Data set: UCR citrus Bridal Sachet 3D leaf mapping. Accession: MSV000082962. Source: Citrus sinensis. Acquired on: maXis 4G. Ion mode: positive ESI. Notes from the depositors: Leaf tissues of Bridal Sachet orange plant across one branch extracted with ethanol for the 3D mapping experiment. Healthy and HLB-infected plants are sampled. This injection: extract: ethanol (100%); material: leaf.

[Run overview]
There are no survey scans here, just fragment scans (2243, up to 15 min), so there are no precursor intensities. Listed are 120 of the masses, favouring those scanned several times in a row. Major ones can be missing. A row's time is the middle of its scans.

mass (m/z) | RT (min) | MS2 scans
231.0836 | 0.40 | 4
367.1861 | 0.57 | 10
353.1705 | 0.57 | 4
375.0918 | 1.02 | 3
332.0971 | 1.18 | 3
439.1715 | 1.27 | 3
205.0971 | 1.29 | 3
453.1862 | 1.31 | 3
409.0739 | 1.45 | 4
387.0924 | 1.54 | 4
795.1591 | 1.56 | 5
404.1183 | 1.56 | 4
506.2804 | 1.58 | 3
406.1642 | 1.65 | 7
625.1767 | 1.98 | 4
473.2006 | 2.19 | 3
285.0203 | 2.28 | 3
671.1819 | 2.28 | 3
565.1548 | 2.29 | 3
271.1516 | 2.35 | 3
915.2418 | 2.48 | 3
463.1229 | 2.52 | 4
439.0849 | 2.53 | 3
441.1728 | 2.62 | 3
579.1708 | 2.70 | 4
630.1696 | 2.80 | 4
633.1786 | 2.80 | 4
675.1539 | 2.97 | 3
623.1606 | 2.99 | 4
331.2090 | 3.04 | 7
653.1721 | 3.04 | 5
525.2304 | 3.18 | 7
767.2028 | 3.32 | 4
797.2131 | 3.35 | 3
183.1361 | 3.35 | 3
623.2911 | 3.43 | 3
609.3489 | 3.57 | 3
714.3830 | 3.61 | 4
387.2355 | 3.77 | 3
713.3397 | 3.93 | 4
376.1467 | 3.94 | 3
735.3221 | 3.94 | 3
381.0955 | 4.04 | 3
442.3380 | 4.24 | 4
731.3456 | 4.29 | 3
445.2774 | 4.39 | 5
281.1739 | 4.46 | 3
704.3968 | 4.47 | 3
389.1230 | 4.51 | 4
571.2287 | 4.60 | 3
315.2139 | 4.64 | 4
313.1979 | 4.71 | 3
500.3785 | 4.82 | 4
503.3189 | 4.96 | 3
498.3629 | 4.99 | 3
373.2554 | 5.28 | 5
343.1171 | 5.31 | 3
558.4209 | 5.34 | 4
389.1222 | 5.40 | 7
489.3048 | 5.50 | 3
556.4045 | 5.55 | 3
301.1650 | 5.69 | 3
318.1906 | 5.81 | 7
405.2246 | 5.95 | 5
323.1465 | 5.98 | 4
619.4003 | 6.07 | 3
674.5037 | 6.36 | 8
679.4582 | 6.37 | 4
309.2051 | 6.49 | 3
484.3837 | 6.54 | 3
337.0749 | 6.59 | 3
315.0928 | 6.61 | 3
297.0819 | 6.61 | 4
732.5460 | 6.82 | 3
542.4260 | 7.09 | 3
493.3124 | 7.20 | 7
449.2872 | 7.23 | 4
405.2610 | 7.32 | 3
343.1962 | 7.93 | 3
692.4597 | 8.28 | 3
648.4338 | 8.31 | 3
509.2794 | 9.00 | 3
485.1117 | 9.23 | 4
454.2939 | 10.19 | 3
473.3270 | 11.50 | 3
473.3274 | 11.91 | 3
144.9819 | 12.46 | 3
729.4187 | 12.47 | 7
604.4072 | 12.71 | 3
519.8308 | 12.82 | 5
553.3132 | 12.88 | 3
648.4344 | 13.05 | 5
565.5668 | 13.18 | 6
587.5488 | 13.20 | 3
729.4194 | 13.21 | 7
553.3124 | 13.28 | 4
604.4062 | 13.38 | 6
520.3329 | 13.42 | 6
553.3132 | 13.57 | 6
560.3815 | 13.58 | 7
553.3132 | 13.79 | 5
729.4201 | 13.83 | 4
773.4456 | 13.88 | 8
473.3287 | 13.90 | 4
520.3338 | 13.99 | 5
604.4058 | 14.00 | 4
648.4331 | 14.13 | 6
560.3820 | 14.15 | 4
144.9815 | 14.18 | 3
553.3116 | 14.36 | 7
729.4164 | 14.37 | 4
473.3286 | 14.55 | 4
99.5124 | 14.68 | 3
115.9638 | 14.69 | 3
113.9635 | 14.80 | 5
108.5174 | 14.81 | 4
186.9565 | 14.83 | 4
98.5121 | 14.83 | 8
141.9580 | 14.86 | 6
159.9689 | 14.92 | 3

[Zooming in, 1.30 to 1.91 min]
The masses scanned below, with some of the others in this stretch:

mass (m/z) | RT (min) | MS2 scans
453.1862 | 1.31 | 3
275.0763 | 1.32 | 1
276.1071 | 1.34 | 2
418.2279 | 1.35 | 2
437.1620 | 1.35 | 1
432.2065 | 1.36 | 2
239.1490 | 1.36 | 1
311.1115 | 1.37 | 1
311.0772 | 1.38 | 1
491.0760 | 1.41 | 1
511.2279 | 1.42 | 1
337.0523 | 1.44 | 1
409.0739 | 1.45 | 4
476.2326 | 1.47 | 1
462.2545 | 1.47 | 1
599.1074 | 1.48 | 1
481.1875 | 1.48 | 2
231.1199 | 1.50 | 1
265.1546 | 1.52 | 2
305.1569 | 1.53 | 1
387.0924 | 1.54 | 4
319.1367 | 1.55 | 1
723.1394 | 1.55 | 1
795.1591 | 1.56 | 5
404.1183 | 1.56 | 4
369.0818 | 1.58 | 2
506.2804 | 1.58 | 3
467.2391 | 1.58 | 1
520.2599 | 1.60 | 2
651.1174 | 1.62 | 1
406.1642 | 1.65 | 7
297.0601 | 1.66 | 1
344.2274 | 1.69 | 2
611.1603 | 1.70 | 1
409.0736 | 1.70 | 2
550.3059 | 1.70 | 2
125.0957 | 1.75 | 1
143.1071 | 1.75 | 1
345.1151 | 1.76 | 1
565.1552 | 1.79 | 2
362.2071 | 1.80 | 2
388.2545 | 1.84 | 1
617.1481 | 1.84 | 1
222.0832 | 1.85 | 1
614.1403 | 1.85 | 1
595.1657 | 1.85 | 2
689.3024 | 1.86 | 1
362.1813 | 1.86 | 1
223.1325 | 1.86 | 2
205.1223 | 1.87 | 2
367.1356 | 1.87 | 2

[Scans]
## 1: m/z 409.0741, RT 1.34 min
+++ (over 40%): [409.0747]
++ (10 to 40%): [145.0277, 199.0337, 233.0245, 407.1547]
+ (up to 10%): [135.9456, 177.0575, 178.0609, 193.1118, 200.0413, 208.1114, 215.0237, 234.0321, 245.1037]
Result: Composition C16H18NaO11+; not identified further. This scan alone may not settle the call.

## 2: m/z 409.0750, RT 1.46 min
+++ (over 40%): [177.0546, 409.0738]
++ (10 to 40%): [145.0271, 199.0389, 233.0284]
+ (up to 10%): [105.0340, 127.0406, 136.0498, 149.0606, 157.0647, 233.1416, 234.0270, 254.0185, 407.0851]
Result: [M+Na]+ of C16H18O11, probably O-Feruloylgalactaric acid, COc1cc(C=CC(=O)OC(C(=O)O)C(O)C(O)C(O)C(=O)O)ccc1O. Estimated probability 0.80. Likely class: Organooxygen compounds. This scan alone may not settle the call.
Peak assignments:
409.0738 precursor
233.0284 C8H9O8+ (C8H9NaO3 lost)
199.0389 C12H7O3+
177.0546 C10H9O3+ feruloyl acylium
157.0647 C11H9O+
149.0606 C9H9O2+ (piece *C=Cc1ccc(O)c(OC)c1)
145.0271 C9H5O2+
105.0340 C7H5O+
Chance of each structure for C16H18O11 [M+Na]+:
O-Feruloylgalactaric acid, COc1cc(C=CC(=O)OC(C(=O)O)C(O)C(O)C(O)C(=O)O)ccc1O 0.80
other 0.20

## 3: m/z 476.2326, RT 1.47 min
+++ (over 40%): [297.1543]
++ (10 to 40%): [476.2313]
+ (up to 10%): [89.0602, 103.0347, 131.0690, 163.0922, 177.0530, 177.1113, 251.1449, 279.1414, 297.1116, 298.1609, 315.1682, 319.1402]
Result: Best ion formula, uncertain: C18H38NO13+. Estimated probability 0.71.
Peak assignments:
476.2313 precursor
297.1543 C12H25O8+ (C6H13NO5 lost)
89.0602 C4H9O2+
Chance of each structure for C18H34O13 [M+NH4]+:
O=C(O)COCCOCCOCCOCCOCCOC1OC(CO)C(O)C(O)C1O (in silico) 0.12
other 0.88

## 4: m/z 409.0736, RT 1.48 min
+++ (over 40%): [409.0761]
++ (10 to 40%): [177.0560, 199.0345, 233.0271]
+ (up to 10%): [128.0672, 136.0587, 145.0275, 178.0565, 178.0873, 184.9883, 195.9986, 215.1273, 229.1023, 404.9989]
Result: [M+Na]+ of C16H18O11, probably O-Feruloylgalactaric acid, COc1cc(C=CC(=O)OC(C(=O)O)C(O)C(O)C(O)C(=O)O)ccc1O. Estimated probability 0.80. Likely class: Organooxygen compounds. This scan alone may not settle the call.
Peak assignments:
409.0761 precursor
199.0345 C10H8NaO3+
145.0275 C9H5O2+
Chance of each structure for C16H18O11 [M+Na]+:
O-Feruloylgalactaric acid, COc1cc(C=CC(=O)OC(C(=O)O)C(O)C(O)C(O)C(=O)O)ccc1O 0.80
other 0.20

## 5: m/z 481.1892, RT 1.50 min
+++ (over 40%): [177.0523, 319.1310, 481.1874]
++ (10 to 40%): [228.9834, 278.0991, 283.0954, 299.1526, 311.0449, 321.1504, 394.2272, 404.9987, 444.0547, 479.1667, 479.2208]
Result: Best ion formula, uncertain: C18H34NaO13+. Another ion of the same compound would help confirm this.

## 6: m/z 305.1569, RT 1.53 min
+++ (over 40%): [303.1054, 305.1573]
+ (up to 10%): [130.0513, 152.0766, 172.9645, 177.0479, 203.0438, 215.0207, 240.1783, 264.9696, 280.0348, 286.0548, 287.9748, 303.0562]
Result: Best ion formula, uncertain: C12H26NaO7+. Another ion of the same compound would help confirm this.

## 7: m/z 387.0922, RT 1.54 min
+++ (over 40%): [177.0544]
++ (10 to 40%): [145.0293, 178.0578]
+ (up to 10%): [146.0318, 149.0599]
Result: [M+H]+ of C16H18O11; best candidate, uncertain: O-Feruloylgalactaric acid, COc1cc(C=CC(=O)OC(C(=O)O)C(O)C(O)C(O)C(=O)O)ccc1O. Estimated probability 0.50.
Peak assignments:
177.0544 C10H9O3+
145.0293 C9H5O2+
Chance of each structure for C16H18O11 [M+H]+:
O-Feruloylgalactaric acid, COc1cc(C=CC(=O)OC(C(=O)O)C(O)C(O)C(O)C(=O)O)ccc1O 0.50
other 0.50

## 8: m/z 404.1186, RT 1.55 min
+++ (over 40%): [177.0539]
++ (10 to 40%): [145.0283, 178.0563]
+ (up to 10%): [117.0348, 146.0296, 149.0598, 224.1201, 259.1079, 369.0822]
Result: Comes out with scan 7, and the two masses fit one molecule, C16H18O11, as [M+H]+ there and [M+NH4]+ here. [M+NH4]+ of C16H18O11, probably O-Feruloylgalactaric acid, COc1cc(C=CC(=O)OC(C(=O)O)C(O)C(O)C(O)C(=O)O)ccc1O. Estimated probability 0.81. Likely class: Organooxygen compounds.
Peak assignments:
177.0539 C10H9O3+ feruloyl acylium
149.0598 C9H9O2+ (piece *C=Cc1ccc(O)c(OC)c1)
145.0283 C9H5O2+
Chance of each structure for C16H18O11 [M+NH4]+:
O-Feruloylgalactaric acid, COc1cc(C=CC(=O)OC(C(=O)O)C(O)C(O)C(O)C(=O)O)ccc1O 0.81
other 0.19

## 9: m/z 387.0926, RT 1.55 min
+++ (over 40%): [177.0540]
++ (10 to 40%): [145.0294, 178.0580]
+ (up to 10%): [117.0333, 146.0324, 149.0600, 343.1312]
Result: Appears at about the same time as scan 8, and together they fit one molecule, C16H18O11, as [M+NH4]+ there and [M+H]+ here. [M+H]+ of C16H18O11; best candidate, uncertain: O-Feruloylgalactaric acid, COc1cc(C=CC(=O)OC(C(=O)O)C(O)C(O)C(O)C(=O)O)ccc1O. Estimated probability 0.50.
Peak assignments:
177.0540 C10H9O3+
145.0294 C9H5O2+
Chance of each structure for C16H18O11 [M+H]+:
O-Feruloylgalactaric acid, COc1cc(C=CC(=O)OC(C(=O)O)C(O)C(O)C(O)C(=O)O)ccc1O 0.50
other 0.50

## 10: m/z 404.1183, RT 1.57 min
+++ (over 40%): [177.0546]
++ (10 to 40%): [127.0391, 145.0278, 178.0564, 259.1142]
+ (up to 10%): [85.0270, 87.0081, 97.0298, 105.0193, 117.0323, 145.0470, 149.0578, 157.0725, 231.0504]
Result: Appears at about the same time as scan 7, and together they fit one molecule, C16H18O11, as [M+H]+ there and [M+NH4]+ here. [M+NH4]+ of C16H18O11, probably O-Feruloylgalactaric acid, COc1cc(C=CC(=O)OC(C(=O)O)C(O)C(O)C(O)C(=O)O)ccc1O. Estimated probability 0.77.
Peak assignments:
259.1142 C12H19O6+ (C4H3NO5 lost)
177.0546 C10H9O3+ feruloyl acylium
145.0278 C9H5O2+
127.0391 C6H7O3+
117.0323 C8H5O+
105.0193 C3H5O4+
85.0270 C4H5O2+
Chance of each structure for C16H18O11 [M+NH4]+:
O-Feruloylgalactaric acid, COc1cc(C=CC(=O)OC(C(=O)O)C(O)C(O)C(O)C(=O)O)ccc1O 0.77
other 0.23

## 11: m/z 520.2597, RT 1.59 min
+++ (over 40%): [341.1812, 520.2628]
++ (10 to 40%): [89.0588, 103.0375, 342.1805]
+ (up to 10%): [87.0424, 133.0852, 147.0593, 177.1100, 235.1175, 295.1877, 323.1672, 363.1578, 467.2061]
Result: Best ion formula, uncertain: C20H42NO14+. Estimated probability 0.74.
Peak assignments:
520.2628 precursor
467.2061 C20H35O12+ (2 H2O + NH3 lost)
341.1812 C14H29O9+ (C6H13NO5 lost)
295.1877 C17H27O4+
235.1175 C10H19O6+
177.1100 C8H17O4+
133.0852 C6H13O3+
103.0375 C4H7O3+
89.0588 C4H9O2+
Chance of each structure for C20H38O14 [M+NH4]+:
O=C(O)COCCOCCOCCOCCOCCOCCOC1OC(CO)C(O)C(O)C1O (in silico) 0.16
other 0.84

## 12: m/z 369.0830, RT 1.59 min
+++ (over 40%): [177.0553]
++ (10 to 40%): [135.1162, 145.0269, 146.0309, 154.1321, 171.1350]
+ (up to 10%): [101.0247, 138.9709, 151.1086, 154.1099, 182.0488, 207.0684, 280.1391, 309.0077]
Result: Best ion formula, uncertain: C16H17O10+. This scan alone may not settle the call. Estimated probability 0.82.
Peak assignments:
177.0553 C10H9O3+ (C6H8O7 lost)
145.0269 C9H5O2+

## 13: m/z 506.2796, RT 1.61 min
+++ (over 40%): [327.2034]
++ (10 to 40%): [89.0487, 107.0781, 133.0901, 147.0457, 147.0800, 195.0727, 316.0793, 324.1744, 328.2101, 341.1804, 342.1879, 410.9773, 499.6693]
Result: Composition C20H44NO13+; not identified further. Estimated probability 0.92. Likely class: Organooxygen compounds. This scan alone may not settle the call.
Peak assignments:
342.1879 C17H28NO6+
341.1804 C14H29O9+ (C6H15NO4 lost)
328.2101 C17H30NO5+
147.0800 C10H11O+

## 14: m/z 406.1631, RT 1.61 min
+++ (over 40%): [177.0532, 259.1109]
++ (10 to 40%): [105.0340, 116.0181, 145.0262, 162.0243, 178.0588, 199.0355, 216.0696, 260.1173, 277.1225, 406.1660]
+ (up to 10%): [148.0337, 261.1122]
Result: Best ion formula, uncertain: C24H24NO5+. This scan alone may not settle the call. Estimated probability 0.82.
Peak assignments:
406.1660 precursor
277.1225 C19H17O2+ (C5H7NO3 lost)
261.1122 C15H17O4+ (C9H7NO lost)
259.1109 C19H15O+ (C5H9NO4 lost)
177.0532 C10H9O3+
105.0340 C7H5O+

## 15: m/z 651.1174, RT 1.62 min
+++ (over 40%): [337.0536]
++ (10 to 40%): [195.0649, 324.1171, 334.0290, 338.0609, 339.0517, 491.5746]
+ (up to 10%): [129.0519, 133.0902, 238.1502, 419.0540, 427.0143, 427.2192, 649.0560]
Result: Best ion formula, uncertain: C26H28NaO18+. Estimated probability 0.58.
Peak assignments:
419.0540 C17H16NaO11+
195.0649 C10H11O4+
129.0519 C4H10NaO3+

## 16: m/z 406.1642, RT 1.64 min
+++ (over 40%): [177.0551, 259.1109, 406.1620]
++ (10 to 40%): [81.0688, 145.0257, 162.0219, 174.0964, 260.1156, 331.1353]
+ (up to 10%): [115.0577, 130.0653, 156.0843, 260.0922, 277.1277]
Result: Best ion formula, uncertain: C24H24NO5+. This scan alone may not settle the call. Estimated probability 0.80.
Peak assignments:
406.1620 precursor
260.0922 C14H14NO4+ (C10H10O lost)
259.1109 C19H15O+ (C5H9NO4 lost)
177.0551 C10H9O3+
130.0653 C9H8N+
81.0688 C6H9+

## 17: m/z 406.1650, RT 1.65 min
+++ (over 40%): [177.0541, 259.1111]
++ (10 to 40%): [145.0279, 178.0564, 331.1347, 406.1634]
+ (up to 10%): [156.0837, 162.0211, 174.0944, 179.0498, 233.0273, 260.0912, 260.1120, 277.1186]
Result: Best ion formula, uncertain: C24H24NO5+. This scan alone may not settle the call. Estimated probability 0.82.
Peak assignments:
406.1634 precursor
331.1347 C22H19O3+ (C2H5NO2 lost)
277.1186 C19H17O2+ (C5H7NO3 lost)
260.0912 C14H14NO4+ (C10H10O lost)
259.1111 C19H15O+ (C5H9NO4 lost)
179.0498 C13H7O+
177.0541 C10H9O3+
145.0279 C9H5O2+

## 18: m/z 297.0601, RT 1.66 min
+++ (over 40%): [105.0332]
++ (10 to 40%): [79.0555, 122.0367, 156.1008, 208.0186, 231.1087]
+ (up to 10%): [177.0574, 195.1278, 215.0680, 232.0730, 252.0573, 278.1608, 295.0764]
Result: Ion C13H13O8+, likely [M+H]+ of C13H12O8; structure open. This scan alone may not settle the call. Estimated probability 0.72.
Peak assignments:
105.0332 C7H5O+ (C6H8O7 lost)
Chance of each structure for C13H12O8 [M+H]+:
2-(2-benzoyloxy-2-oxoethyl)-2-hydroxybutanedioic acid, O=C(O)CC(O)(CC(=O)OC(=O)c1ccccc1)C(=O)O 0.08
2-benzoyloxypropane-1,2,3-tricarboxylic acid, O=C(O)CC(CC(=O)O)(OC(=O)c1ccccc1)C(=O)O 0.05
other 0.87

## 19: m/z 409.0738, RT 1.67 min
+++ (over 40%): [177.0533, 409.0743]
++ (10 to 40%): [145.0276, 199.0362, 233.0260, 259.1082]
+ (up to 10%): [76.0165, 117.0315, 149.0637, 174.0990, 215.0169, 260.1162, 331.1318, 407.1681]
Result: [M+Na]+ of C16H18O11, probably O-Feruloylgalactaric acid, COc1cc(C=CC(=O)OC(C(=O)O)C(O)C(O)C(O)C(=O)O)ccc1O. Estimated probability 0.81. Likely class: Organooxygen compounds.
Peak assignments:
409.0743 precursor
199.0362 C10H8NaO3+
177.0533 C10H9O3+ feruloyl acylium
145.0276 C9H5O2+
Chance of each structure for C16H18O11 [M+Na]+:
O-Feruloylgalactaric acid, COc1cc(C=CC(=O)OC(C(=O)O)C(O)C(O)C(O)C(=O)O)ccc1O 0.81
other 0.19

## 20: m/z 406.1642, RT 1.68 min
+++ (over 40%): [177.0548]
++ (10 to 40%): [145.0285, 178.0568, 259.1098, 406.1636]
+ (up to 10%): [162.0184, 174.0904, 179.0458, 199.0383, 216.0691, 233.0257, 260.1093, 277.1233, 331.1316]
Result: Best ion formula, uncertain: C24H24NO5+. This scan alone may not settle the call. Estimated probability 0.80.
Peak assignments:
406.1636 precursor
277.1233 C19H17O2+ (C5H7NO3 lost)
259.1098 C19H15O+ (C5H9NO4 lost)
177.0548 C10H9O3+
145.0285 C9H5O2+

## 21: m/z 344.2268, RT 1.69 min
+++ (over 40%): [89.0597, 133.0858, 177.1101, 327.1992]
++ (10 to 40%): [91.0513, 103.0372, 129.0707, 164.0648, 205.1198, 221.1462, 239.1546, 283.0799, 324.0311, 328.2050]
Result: [M+NH4]+ of C14H30O8, probably heptaethylene glycol, OCCOCCOCCOCCOCCOCCOCCO. Estimated probability 0.89. Likely class: Organooxygen compounds. This scan alone may not settle the call.
Peak assignments:
327.1992 C14H31O8+ (NH3 lost)
177.1101 C8H17O4+ (piece *CCOCCOCCOCCO)
133.0858 C6H13O3+ (piece *CCOCCOCCO)
129.0707 C10H9+
103.0372 C4H7O3+
89.0597 C4H9O2+ (piece *CCOCCO)
Chance of each structure for C14H30O8 [M+NH4]+:
heptaethylene glycol, OCCOCCOCCOCCOCCOCCOCCO 0.89
other 0.11

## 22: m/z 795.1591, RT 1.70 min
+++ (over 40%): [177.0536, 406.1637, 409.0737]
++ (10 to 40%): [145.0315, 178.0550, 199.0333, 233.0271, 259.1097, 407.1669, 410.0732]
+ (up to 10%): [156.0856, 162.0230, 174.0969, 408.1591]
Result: Elutes with scan 8, and the two masses fit one molecule, C16H18O11, as [M+NH4]+ there and [2M+Na]+ here. [2M+Na]+ of C16H18O11, probably O-Feruloylgalactaric acid, COc1cc(C=CC(=O)OC(C(=O)O)C(O)C(O)C(O)C(=O)O)ccc1O. Estimated probability 0.80. Likely class: Organooxygen compounds. Another ion of the same compound would help confirm this.
Peak assignments:
177.0536 C10H9O3+ feruloyl acylium

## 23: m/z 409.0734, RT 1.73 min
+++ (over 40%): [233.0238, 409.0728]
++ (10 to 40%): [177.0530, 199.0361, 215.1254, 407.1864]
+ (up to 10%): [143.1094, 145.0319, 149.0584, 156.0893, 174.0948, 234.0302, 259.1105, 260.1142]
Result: Best ion formula, uncertain: C16H18NaO11+. Estimated probability 0.59.
Peak assignments:
409.0728 precursor
199.0361 C10H8NaO3+
149.0584 C9H9O2+
Chance of each structure for C16H18O11 [M+Na]+:
O-Feruloylgalactaric acid, COc1cc(C=CC(=O)OC(C(=O)O)C(O)C(O)C(O)C(=O)O)ccc1O 0.19
other 0.81

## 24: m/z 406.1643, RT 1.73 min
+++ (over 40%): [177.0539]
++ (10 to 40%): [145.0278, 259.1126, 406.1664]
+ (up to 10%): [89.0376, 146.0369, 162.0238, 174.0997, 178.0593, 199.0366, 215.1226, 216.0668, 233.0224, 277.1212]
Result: Best ion formula, uncertain: C24H24NO5+. This scan alone may not settle the call. Estimated probability 0.80.
Peak assignments:
406.1664 precursor
277.1212 C19H17O2+ (C5H7NO3 lost)
259.1126 C19H15O+ (C5H9NO4 lost)
177.0539 C10H9O3+
145.0278 C9H5O2+

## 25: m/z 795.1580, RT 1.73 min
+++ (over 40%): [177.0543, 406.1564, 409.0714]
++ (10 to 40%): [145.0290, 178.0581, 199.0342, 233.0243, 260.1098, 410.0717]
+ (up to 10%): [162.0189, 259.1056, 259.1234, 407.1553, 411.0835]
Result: Appears at about the same time as scan 8, and together they fit one molecule, C16H18O11, as [M+NH4]+ there and [2M+Na]+ here. [2M+Na]+ of C16H18O11, probably O-Feruloylgalactaric acid, COc1cc(C=CC(=O)OC(C(=O)O)C(O)C(O)C(O)C(=O)O)ccc1O. Estimated probability 0.80. Likely class: Organooxygen compounds. Another ion of the same compound would help confirm this.
Peak assignments:
407.1553 C17H27O11+
199.0342 C10H8NaO3+
177.0543 C10H9O3+ feruloyl acylium
145.0290 C9H5O2+

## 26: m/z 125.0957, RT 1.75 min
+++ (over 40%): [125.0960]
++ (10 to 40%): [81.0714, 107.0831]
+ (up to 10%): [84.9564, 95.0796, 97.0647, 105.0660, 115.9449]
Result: Best ion formula, uncertain: C8H13O+.

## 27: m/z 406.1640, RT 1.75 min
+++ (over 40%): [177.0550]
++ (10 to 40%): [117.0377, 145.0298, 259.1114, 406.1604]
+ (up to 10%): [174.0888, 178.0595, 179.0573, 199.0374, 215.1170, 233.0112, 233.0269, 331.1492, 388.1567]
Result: Best ion formula, uncertain: C24H24NO5+. This scan alone may not settle the call. Estimated probability 0.80.
Peak assignments:
406.1604 precursor
259.1114 C19H15O+ (C5H9NO4 lost)
199.0374 C12H7O3+
177.0550 C10H9O3+

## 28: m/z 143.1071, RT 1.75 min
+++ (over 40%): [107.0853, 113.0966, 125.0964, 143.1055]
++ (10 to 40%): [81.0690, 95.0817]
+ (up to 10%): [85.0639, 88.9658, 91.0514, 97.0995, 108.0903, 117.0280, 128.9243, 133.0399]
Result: Ion C8H15O2+, likely [M+H]+ of C8H14O2; structure open. Estimated probability 0.95.
Peak assignments:
143.1055 precursor
125.0964 C8H13O+ (H2O lost)
113.0966 C7H13O+ (CH2O lost)
107.0853 C8H11+ (2 H2O lost)
85.0639 C5H9O+ (C3H6O lost)
81.0690 C6H9+ (C2H6O2 lost)
Chance of each structure for C8H14O2 [M+H]+:
CCCC1CCCC(=O)O1 0.13
(4-methyl-7-oxabicyclo[2.2.1]heptan-1-yl)methanol, CC12CCC(CO)(CC1)O2 0.06
2-oxabicyclo[3.3.1]nonan-5-ol, OC12CCCC(C1)OCC2 0.04
other 0.77

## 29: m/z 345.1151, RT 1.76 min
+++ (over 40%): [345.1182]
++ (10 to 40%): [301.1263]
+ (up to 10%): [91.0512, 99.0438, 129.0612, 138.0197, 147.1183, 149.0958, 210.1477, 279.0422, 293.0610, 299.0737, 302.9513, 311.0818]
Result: Neutral losses: CO2 to 301.1263, C2H6O to 299.0737.

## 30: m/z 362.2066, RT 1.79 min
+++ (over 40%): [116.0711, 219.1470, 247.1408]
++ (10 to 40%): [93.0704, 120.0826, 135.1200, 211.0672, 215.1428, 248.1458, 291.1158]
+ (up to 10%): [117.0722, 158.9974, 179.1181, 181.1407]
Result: Ion C19H28N3O4+, likely [M+H]+ of C19H27N3O4; structure open. Estimated probability 0.71. Likely class: Carboxylic acids and derivatives.
Peak assignments:
247.1408 C14H19N2O2+ (C5H9NO2 lost)
219.1470 C13H19N2O+ (C6H9NO3 lost)
215.1428 C15H19O+ (C4H9N3O3 lost)
179.1181 C10H15N2O+ (C9H13NO3 lost)
116.0711 C5H10NO2+
93.0704 C7H9+
Chance of each structure for C19H27N3O4 [M+H]+:
Phe-Val-Pro, CC(C)C(NC(=O)C(N)Cc1ccccc1)C(=O)N1CCCC1C(=O)O 0.21
Val-Phe-Pro, CC(C)C(N)C(=O)NC(Cc1ccccc1)C(=O)N1CCCC1C(=O)O 0.11
CCCC(NC(=O)C(N)Cc1ccccc1)C(=O)N1CCCC1C(=O)O (in silico) 0.03
CCCC(N)C(=O)NC(Cc1ccccc1)C(=O)N1CCCC1C(=O)O (in silico) 0.03
other 0.62

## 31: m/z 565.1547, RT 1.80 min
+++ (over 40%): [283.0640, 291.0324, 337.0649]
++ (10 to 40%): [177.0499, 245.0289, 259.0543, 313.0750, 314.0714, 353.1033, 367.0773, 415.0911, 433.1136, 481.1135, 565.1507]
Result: Best ion formula, uncertain: C26H29O14+. Estimated probability 0.82.
Peak assignments:
565.1507 precursor
481.1135 C25H21O10+
433.1136 C21H21O10+ (C5H8O4 lost)
367.0773 C20H15O7+ (C6H14O7 lost)
313.0750 C10H17O11+
291.0324 C10H11O10+
283.0640 C9H15O10+
245.0289 C9H9O8+

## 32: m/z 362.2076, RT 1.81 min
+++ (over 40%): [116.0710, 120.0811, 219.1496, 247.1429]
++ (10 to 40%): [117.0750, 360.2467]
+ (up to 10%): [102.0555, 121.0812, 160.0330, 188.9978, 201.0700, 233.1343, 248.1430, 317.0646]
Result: Ion C19H28N3O4+, likely [M+H]+ of C19H27N3O4; structure open. Estimated probability 0.83. Likely class: Carboxylic acids and derivatives.
Peak assignments:
248.1430 C18H18N+
247.1429 C14H19N2O2+ (C5H9NO2 lost)
219.1496 C13H19N2O+ (C6H9NO3 lost)
201.0700 C16H9+
120.0811 C8H10N+
116.0710 C5H10NO2+
102.0555 C4H8NO2+
Chance of each structure for C19H27N3O4 [M+H]+:
Phe-Val-Pro, CC(C)C(NC(=O)C(N)Cc1ccccc1)C(=O)N1CCCC1C(=O)O 0.21
Val-Phe-Pro, CC(C)C(N)C(=O)NC(Cc1ccccc1)C(=O)N1CCCC1C(=O)O 0.14
CCCC(N)C(=O)NC(Cc1ccccc1)C(=O)N1CCCC1C(=O)O (in silico) 0.04
CCCC(NC(=O)C(N)Cc1ccccc1)C(=O)N1CCCC1C(=O)O (in silico) 0.04
other 0.57

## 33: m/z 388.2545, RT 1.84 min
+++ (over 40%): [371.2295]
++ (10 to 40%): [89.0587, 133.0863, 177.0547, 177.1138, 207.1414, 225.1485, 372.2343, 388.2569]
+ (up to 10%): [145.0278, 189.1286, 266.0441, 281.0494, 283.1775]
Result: [M+NH4]+ of C16H34O9, probably Octaethylene glycol, OCCOCCOCCOCCOCCOCCOCCOCCO. Estimated probability 0.77. Likely class: Organooxygen compounds.
Peak assignments:
388.2569 precursor
371.2295 C16H35O9+ (NH3 lost)
225.1485 C13H21O3+
177.0547 C10H9O3+
145.0278 C9H5O2+
133.0863 C6H13O3+ (piece *CCOCCOCCO)
89.0587 C4H9O2+ (piece *CCOCCO)
Chance of each structure for C16H34O9 [M+NH4]+:
Octaethylene glycol, OCCOCCOCCOCCOCCOCCOCCOCCO 0.77
other 0.23

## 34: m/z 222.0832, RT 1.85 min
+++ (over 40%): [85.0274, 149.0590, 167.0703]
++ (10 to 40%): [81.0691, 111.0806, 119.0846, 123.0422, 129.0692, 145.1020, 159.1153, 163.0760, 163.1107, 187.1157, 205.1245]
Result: No annotation.

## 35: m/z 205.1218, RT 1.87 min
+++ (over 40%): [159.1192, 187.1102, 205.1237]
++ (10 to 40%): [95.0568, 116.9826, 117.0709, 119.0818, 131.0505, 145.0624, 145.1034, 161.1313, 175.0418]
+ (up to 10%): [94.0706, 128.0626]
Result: Composition C13H17O2+; not identified further.

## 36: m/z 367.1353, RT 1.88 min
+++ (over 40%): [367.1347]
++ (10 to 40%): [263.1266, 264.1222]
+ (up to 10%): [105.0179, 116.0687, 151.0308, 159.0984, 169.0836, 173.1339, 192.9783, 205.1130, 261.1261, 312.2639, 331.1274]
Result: Best ion formula, uncertain: C16H24NaO8+. This scan alone may not settle the call.

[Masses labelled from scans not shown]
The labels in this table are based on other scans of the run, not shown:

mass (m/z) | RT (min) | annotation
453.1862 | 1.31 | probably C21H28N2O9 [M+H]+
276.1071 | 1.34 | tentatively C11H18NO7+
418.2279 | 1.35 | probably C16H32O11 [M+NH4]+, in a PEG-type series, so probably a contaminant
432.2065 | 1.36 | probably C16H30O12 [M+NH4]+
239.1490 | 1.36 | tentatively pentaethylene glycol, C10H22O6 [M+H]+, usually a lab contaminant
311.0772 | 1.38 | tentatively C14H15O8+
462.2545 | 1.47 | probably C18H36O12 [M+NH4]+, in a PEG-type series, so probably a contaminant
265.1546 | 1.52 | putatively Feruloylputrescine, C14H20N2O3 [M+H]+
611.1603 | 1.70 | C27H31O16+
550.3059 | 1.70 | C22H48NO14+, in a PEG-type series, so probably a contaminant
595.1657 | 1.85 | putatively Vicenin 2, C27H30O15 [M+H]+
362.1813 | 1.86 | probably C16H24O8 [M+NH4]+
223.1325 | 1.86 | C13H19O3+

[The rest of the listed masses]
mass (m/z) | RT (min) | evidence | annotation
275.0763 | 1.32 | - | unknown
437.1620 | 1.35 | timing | probably [M+Na]+ of the molecule that gives 432.2065 (C16H30O12)
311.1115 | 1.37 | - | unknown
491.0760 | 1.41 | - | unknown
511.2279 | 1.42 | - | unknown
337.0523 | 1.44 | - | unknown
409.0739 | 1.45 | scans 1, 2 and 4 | likely O-Feruloylgalactaric acid, C16H18O11 [M+Na]+
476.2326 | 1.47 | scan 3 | tentatively C18H38NO13+
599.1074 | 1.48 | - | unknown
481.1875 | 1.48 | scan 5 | tentatively C18H34NaO13+
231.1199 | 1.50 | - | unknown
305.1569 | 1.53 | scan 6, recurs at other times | tentatively C12H26NaO7+ (perhaps background, or a peak's tail)
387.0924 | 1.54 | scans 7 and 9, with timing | probably [M+H]+ of the molecule that gives 404.1183 (likely O-Feruloylgalactaric acid)
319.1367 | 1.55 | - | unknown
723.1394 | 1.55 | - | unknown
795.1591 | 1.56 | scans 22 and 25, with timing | probably [2M+Na]+ of the molecule that gives 404.1183 (likely O-Feruloylgalactaric acid)
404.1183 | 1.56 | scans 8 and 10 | likely O-Feruloylgalactaric acid, C16H18O11 [M+NH4]+
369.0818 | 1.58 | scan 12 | tentatively C16H17O10+
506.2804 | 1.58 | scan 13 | probably C20H44NO13+, in a PEG-type series, so probably a contaminant
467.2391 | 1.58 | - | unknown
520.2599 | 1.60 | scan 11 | tentatively C20H42NO14+
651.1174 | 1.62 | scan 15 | tentatively C26H28NaO18+
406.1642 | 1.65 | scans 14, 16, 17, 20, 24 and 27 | tentatively C24H24NO5+
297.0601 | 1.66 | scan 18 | probably C13H12O8 [M+H]+
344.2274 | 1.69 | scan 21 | likely heptaethylene glycol, C14H30O8 [M+NH4]+, usually a lab contaminant
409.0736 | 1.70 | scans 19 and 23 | likely O-Feruloylgalactaric acid, C16H18O11 [M+Na]+
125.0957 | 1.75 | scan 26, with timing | probably [M+H-H2O]+ of the molecule that gives 143.1071 (C8H14O2)
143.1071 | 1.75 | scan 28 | probably C8H14O2 [M+H]+
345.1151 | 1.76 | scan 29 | unknown
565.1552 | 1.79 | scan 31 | tentatively C26H29O14+
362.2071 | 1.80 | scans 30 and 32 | probably C19H27N3O4 [M+H]+
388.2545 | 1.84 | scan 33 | likely Octaethylene glycol, C16H34O9 [M+NH4]+, usually a lab contaminant
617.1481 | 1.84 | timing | probably [M+Na]+ of the molecule that gives 595.1657 (putatively Vicenin 2)
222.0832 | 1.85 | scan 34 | unknown
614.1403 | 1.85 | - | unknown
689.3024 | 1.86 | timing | probably [2M+H]+ of the molecule that gives 362.1813 (C16H24O8)
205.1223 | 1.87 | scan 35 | probably C13H17O2+
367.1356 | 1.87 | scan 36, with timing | probably [M+Na]+ of the molecule that gives 362.1813 (C16H24O8)

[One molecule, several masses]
- At 1.36 min, 2 masses probably come from one molecule, C16H30O12: 432.2065 [M+NH4]+ and 437.1620 [M+Na]+.
- At 1.56 min, 3 masses probably come from one molecule, likely O-Feruloylgalactaric acid (C16H18O11): 404.1183 [M+NH4]+, 387.0924 [M+H]+ and 795.1591 [2M+Na]+.
- At 1.75 min, 2 masses probably come from one molecule, C8H14O2: 143.1071 [M+H]+ and 125.0957 [M+H-H2O]+.
- At 1.85 min, 2 masses probably come from one molecule, putatively Vicenin 2 (C27H30O15): 595.1657 [M+H]+ and 617.1481 [M+Na]+.
- At 1.86 min, 3 masses probably come from one molecule, C16H24O8: 362.1813 [M+NH4]+, 367.1356 [M+Na]+ and 689.3024 [2M+H]+.